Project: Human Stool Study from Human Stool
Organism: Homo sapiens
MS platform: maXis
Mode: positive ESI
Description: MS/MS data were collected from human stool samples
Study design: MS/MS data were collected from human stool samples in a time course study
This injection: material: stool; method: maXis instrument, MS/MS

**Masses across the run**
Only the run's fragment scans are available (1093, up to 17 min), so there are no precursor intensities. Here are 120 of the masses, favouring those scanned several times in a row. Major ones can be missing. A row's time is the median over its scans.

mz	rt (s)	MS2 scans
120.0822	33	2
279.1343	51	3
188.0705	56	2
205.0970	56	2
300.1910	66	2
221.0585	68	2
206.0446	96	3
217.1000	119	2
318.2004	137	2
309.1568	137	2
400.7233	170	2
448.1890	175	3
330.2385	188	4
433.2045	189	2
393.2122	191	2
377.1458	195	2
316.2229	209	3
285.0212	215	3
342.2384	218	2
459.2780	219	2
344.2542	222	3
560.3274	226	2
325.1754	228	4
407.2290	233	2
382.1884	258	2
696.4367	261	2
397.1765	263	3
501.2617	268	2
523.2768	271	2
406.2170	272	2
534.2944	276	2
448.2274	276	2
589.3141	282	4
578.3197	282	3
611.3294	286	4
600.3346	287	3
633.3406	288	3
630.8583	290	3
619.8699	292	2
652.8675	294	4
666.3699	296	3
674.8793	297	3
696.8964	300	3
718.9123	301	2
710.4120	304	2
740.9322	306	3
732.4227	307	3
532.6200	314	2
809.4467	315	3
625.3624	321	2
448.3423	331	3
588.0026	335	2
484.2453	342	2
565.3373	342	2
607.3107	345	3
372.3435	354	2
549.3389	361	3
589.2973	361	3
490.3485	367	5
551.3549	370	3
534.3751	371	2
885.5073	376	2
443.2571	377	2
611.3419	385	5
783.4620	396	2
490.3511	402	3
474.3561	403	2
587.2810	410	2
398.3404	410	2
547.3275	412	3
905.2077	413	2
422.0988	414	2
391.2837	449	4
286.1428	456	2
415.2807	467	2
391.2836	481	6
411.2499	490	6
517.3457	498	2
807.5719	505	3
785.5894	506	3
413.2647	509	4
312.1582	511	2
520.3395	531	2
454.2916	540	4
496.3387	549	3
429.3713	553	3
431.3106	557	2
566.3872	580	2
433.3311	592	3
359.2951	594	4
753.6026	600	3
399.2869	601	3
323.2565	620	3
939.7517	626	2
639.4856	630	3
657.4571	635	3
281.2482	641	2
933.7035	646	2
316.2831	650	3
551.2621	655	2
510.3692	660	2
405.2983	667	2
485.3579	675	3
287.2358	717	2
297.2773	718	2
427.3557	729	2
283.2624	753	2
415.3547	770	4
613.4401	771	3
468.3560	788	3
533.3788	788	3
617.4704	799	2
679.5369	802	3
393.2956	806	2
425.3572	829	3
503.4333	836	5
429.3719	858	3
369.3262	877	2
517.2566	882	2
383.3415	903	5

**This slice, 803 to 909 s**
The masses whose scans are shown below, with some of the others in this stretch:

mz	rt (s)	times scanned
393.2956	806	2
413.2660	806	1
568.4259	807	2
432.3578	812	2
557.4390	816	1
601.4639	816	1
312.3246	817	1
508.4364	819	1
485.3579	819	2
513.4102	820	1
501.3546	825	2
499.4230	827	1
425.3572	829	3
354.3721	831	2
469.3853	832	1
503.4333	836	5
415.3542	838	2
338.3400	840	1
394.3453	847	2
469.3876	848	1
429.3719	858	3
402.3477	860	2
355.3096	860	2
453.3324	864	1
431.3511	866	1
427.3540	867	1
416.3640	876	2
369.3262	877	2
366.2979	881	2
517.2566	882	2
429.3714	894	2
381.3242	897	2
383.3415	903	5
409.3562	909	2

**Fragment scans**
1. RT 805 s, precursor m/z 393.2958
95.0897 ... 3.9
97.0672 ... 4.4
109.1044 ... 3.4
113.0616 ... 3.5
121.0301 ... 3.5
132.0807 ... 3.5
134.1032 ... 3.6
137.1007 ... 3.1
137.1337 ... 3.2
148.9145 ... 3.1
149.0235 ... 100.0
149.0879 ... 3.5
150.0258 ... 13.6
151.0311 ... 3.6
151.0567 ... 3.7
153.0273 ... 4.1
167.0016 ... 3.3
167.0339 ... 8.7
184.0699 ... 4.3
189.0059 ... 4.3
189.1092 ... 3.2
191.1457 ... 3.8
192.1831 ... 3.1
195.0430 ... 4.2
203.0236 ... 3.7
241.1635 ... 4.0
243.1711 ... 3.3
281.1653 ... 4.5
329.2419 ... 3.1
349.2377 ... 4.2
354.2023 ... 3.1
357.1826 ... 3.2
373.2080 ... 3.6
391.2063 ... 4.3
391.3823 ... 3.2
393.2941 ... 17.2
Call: Best ion formula, uncertain: C22H42NaO4+. This scan alone may not settle the call.

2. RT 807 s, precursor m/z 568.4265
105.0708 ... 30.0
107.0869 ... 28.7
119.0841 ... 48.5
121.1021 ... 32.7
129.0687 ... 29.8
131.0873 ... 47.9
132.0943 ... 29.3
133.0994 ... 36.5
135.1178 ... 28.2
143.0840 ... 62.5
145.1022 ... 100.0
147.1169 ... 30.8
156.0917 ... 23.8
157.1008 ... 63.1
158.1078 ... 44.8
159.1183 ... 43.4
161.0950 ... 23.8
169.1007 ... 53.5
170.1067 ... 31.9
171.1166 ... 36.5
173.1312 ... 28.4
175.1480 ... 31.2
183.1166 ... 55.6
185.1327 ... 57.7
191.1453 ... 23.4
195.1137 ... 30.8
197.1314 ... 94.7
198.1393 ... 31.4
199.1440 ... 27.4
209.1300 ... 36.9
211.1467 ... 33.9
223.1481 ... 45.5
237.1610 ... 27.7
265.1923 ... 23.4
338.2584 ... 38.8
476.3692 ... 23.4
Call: Small ions: 171.1166 C13H15+, 159.1183 C12H15+, 147.1169 C11H15+, 145.1022 C11H13+, 135.1178 C10H15+, 121.1021 C9H13+, 107.0869 C8H11+, 105.0708 C8H9+. Formula: undetermined. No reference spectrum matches.

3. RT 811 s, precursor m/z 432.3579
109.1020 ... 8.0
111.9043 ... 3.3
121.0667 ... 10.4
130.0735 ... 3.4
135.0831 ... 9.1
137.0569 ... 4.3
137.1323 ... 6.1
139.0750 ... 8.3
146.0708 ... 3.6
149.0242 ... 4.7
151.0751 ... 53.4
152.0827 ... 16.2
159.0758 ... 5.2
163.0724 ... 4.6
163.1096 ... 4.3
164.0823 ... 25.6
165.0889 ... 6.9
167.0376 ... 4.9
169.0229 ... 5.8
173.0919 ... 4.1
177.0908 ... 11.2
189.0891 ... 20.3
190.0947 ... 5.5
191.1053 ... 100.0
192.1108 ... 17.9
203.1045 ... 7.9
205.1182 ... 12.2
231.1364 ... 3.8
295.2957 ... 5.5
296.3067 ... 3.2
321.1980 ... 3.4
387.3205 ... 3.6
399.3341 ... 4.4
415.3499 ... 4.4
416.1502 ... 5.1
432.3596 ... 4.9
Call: Small ions: 137.1323 C10H17+, 109.1020 C8H13+. Formula candidates: C26H46N3O2+ 0.27. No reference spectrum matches.

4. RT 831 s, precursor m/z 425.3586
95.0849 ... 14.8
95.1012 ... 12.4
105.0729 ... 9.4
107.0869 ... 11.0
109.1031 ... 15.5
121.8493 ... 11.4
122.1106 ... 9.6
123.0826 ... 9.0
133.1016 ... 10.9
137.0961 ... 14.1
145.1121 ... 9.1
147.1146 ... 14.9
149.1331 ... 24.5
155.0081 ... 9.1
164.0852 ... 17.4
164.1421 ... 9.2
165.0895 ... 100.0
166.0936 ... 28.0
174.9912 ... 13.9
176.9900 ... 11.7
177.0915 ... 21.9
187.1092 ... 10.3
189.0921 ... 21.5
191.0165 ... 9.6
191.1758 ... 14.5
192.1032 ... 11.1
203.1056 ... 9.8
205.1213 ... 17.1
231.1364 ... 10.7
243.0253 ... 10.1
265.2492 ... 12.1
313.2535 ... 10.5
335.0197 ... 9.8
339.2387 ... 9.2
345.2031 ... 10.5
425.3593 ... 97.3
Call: Small ions: 149.1331 C11H17+, 133.1016 C10H13+, 107.0869 C8H11+. Formula: undetermined. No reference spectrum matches.

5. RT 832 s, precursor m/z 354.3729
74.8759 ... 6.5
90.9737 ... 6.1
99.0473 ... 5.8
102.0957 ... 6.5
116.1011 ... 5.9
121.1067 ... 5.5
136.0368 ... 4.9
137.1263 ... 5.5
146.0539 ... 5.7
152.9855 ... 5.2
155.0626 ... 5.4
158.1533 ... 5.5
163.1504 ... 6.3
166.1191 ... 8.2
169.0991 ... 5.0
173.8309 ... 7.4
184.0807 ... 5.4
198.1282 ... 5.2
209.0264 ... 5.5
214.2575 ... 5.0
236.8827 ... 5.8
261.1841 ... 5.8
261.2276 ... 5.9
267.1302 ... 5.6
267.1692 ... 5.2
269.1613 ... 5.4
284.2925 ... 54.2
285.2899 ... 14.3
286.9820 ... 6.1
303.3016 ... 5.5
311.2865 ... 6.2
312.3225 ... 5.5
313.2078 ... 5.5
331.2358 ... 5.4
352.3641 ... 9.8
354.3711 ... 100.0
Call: Best ion formula, uncertain: C23H48NO+.

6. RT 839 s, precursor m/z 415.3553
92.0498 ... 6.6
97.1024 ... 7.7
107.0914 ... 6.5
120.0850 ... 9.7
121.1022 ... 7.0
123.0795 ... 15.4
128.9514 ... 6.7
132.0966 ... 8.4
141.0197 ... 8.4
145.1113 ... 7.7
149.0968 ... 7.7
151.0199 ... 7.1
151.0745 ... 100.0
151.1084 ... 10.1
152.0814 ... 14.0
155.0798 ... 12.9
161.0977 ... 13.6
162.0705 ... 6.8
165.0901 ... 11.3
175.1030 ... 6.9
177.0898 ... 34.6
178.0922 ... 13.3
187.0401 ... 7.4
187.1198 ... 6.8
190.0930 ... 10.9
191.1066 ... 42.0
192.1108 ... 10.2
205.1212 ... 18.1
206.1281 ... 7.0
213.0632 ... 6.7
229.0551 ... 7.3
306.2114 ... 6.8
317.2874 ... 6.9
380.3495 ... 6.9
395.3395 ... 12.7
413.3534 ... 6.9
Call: Best ion formula, uncertain: C28H47O2+. Class: Prenol lipids.
Possible structures for C28H46O2 [M+H]+ (probability): CC(C)=CCCC(C)CCCC(C)CCCC1(C)CCc2cc(O)c(C)c(C)c2O1: 0.15 | CC(=CCCC1(C)CCc2cc(O)c(C)c(C)c2O1)CCCC(C)CCCC(C)C: 0.06 | CC(C)=CCCC(C)CCCC(C)CCCC1(C)CCc2c(C)c(O)cc(C)c2O1: 0.05 | CC(=CCCC(C)CCCC1(C)CCc2c(C)c(O)cc(C)c2O1)CCCC(C)C: 0.05 | CC(C)=CCCC(C)CCCC(C)CCC1(C)CCc2c(C)c(O)c(C)c(C)c2O1: 0.04 | something else: 0.65
Peak formulas, by exact mass: 205.1212 = C13H17O2+ | 191.1066 = C12H15O2+ | 165.0901 = C10H13O2+ | 151.0745 = C9H11O2+ | 149.0968 = C10H13O+ | 123.0795 = C8H11O+ | 121.1022 = C9H13+ | 97.1024 = C7H13+

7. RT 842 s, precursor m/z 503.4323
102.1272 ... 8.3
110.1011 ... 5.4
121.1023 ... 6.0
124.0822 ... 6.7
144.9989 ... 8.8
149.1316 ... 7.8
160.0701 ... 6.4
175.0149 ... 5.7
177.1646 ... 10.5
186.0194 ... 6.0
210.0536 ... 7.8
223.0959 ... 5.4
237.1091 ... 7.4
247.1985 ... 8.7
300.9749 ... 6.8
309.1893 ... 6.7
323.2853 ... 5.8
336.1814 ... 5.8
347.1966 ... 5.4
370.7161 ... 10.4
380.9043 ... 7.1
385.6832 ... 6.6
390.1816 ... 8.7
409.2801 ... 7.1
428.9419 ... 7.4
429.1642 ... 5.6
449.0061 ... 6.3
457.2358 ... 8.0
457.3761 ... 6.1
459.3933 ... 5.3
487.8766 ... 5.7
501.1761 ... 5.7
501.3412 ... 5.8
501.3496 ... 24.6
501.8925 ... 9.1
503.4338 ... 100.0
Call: Small ions: 121.1023 C9H13+, 102.1272 C6H16N+. Formula: undetermined. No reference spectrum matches.

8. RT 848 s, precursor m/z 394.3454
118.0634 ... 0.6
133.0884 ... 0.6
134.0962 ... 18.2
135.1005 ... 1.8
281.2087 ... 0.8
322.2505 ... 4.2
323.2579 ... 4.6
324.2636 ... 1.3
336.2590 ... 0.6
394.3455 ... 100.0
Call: Tentatively DODPA, CC(C)(C)CC(C)(C)c1ccc(Nc2ccc(C(C)(C)CC(C)(C)C)cc2)cc1 (C28H43N, [M+H]+). This scan alone may not settle the call.
Possible structures for C28H43N [M+H]+ (probability): DODPA, CC(C)(C)CC(C)(C)c1ccc(Nc2ccc(C(C)(C)CC(C)(C)C)cc2)cc1: 0.59 | CCC(C)CC(C)(C)c1ccc(Nc2ccc(C(C)(C)CC(C)(C)C)cc2)cc1: 0.04 | something else: 0.37
Peak formulas, by exact mass: 394.3455 = precursor | 134.0962 = C9H12N+

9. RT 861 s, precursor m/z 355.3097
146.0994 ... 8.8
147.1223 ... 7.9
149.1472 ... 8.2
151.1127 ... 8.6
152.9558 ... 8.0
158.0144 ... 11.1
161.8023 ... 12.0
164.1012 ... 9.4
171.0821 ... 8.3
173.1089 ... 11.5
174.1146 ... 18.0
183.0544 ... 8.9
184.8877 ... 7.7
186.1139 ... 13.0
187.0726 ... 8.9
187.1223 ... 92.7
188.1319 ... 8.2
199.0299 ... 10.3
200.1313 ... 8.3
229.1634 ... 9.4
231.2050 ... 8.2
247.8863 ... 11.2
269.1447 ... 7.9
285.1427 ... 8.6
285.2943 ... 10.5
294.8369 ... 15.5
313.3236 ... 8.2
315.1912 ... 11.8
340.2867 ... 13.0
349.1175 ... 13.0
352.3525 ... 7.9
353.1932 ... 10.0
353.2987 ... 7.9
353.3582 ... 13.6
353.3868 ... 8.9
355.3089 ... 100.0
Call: Best ion formula, uncertain: C24H39N2+.

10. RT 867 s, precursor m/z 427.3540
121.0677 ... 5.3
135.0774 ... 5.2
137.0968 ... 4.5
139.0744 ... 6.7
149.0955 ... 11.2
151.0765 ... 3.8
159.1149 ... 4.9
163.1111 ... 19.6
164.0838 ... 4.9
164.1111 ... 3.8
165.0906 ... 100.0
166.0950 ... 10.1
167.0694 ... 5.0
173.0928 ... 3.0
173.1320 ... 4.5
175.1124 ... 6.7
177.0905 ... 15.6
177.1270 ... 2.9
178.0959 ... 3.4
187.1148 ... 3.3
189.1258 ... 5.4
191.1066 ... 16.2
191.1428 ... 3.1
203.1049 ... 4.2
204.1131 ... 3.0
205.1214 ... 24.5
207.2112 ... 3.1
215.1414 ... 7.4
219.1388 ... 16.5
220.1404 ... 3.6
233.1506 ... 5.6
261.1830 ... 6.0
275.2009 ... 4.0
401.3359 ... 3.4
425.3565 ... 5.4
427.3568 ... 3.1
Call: Best ion formula, uncertain: C29H47O2+.
Peak formulas, by exact mass: 427.3568 = precursor | 275.2009 = C18H27O2+ | 219.1388 = C14H19O2+ | 205.1214 = C13H17O2+ | 191.1066 = C12H15O2+ | 177.0905 = C11H13O2+ | 175.1124 = C12H15O+ | 173.1320 = C13H17+ | 165.0906 = C10H13O2+ | 163.1111 = C11H15O+ | 149.0955 = C10H13O+ | 139.0744 = C8H11O2+ | 137.0968 = C9H13O+

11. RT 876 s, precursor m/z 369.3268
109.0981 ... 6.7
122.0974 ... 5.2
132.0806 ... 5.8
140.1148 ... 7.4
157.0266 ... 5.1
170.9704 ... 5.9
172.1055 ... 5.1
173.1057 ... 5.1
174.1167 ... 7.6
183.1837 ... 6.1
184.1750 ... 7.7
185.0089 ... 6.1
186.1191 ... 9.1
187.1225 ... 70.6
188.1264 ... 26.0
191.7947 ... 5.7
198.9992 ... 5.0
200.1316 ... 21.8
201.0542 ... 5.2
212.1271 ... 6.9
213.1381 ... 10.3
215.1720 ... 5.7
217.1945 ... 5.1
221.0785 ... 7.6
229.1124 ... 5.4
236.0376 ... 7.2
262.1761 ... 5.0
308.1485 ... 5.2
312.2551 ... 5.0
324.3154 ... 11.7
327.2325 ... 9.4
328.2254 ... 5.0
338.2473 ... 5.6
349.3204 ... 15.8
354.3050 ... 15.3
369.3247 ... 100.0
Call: Best ion formula, uncertain: C25H41N2+.
Peak formulas, by exact mass: 369.3247 = precursor | 354.3050 = C24H38N2+• | 217.1945 = C16H25+ | 213.1381 = C14H17N2+ | 200.1316 = C13H16N2+• | 187.1225 = C12H15N2+ | 174.1167 = C11H14N2+• | 132.0806 = C9H10N+ | 122.0974 = C8H12N+

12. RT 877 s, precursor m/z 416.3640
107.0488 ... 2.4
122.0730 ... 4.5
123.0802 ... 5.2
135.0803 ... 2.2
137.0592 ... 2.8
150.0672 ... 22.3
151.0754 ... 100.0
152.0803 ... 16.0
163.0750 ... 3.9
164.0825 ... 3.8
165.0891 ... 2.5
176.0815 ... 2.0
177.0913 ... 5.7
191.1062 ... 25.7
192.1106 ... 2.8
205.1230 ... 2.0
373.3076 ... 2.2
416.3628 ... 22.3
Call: Formula candidates: C26H46N3O+ 0.10. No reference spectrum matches.

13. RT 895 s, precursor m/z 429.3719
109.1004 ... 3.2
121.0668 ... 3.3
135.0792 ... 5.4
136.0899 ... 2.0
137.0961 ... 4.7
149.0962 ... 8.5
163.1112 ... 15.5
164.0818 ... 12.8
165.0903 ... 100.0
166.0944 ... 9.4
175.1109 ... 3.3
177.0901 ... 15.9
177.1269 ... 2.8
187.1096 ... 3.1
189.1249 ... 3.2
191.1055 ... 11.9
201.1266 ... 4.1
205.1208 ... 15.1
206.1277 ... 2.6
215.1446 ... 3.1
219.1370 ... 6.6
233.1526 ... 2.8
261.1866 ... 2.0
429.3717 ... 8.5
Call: C29H49O2+; most likely C29H48O2 as [M+H]+. No structure assigned.
Peak formulas, by exact mass: 429.3717 = precursor | 219.1370 = C14H19O2+ | 201.1266 = C14H17O+ | 177.0901 = C11H13O2+ | 165.0903 = C10H13O2+ | 163.1112 = C11H15O+ | 149.0962 = C10H13O+ | 137.0961 = C9H13O+

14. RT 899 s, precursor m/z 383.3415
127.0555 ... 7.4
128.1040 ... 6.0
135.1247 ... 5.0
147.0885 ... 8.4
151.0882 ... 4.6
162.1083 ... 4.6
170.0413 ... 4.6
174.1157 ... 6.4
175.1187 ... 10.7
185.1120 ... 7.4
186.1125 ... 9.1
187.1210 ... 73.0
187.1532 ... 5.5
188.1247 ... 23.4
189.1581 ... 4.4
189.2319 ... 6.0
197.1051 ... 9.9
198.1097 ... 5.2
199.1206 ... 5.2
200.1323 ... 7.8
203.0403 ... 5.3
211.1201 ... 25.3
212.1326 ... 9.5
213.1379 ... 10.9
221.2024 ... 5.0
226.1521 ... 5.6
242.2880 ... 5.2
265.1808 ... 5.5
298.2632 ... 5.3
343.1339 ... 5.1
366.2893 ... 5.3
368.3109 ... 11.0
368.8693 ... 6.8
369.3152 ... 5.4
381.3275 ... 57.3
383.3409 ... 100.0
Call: Best ion formula, uncertain: C26H43N2+. This scan alone may not settle the call.

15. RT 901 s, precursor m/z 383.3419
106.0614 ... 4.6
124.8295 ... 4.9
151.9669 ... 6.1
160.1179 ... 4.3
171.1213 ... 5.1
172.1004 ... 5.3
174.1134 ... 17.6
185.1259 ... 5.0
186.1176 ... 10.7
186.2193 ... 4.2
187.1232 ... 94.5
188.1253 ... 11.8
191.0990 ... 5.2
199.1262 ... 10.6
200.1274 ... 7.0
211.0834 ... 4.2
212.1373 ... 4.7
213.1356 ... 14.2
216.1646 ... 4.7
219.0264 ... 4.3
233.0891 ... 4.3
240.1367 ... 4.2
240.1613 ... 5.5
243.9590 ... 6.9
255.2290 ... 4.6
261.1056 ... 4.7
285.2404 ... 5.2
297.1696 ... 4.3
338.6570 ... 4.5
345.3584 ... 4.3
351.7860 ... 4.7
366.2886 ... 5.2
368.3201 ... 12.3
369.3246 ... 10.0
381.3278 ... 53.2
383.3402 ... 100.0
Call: Best ion formula, uncertain: C26H43N2+. This scan alone may not settle the call.

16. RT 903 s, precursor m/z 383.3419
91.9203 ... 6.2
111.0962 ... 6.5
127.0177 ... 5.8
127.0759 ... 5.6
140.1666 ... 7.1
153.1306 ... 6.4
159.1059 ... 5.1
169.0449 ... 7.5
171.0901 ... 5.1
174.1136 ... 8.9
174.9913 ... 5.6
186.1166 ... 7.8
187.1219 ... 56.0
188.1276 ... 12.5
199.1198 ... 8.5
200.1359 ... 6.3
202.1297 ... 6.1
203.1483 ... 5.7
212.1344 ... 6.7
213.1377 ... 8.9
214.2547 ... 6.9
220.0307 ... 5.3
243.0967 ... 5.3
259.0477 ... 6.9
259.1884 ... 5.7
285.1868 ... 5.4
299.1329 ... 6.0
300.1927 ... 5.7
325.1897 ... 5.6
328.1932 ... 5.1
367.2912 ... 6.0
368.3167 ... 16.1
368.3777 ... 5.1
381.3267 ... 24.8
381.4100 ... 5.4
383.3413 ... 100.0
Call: Best ion formula, uncertain: C26H43N2+.

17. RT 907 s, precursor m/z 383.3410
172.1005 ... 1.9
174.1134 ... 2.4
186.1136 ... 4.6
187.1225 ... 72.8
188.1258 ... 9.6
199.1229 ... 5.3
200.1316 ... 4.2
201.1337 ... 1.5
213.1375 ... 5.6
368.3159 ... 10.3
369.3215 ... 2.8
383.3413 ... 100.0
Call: Best ion formula, uncertain: C26H43N2+.
Peak formulas, by exact mass: 383.3413 = precursor | 213.1375 = C14H17N2+ | 199.1229 = C13H15N2+ | 187.1225 = C12H15N2+

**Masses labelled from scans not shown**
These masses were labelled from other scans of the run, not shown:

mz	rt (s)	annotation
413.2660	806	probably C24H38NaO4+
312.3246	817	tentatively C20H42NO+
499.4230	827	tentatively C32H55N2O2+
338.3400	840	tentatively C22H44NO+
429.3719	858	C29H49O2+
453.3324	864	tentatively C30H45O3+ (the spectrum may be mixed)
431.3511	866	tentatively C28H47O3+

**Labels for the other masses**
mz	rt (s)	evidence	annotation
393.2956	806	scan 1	tentatively C22H42NaO4+
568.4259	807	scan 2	unknown
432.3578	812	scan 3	unknown
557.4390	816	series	likely an ethoxylated polymer, one of a series with steps of C2H4O
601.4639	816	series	likely an ethoxylated polymer, one of a series with steps of C2H4O
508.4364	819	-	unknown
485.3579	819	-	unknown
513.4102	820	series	likely an ethoxylated polymer, one of a series with steps of C2H4O
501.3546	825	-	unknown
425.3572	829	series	likely an ethoxylated polymer, one of a series with steps of C2H4O
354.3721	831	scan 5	tentatively C23H48NO+
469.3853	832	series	likely an ethoxylated polymer, one of a series with steps of C2H4O
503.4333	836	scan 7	unknown
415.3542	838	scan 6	tentatively C28H47O2+
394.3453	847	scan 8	tentatively DODPA, C28H43N [M+H]+, usually a lab contaminant
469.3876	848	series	likely an ethoxylated polymer, one of a series with steps of C2H4O
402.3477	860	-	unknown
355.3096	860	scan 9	tentatively C24H39N2+
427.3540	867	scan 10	tentatively C29H47O2+
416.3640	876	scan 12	unknown
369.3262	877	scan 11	tentatively C25H41N2+
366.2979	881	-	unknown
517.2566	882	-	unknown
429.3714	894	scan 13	probably C29H48O2 [M+H]+
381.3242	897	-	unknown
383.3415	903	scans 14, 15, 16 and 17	tentatively C26H43N2+
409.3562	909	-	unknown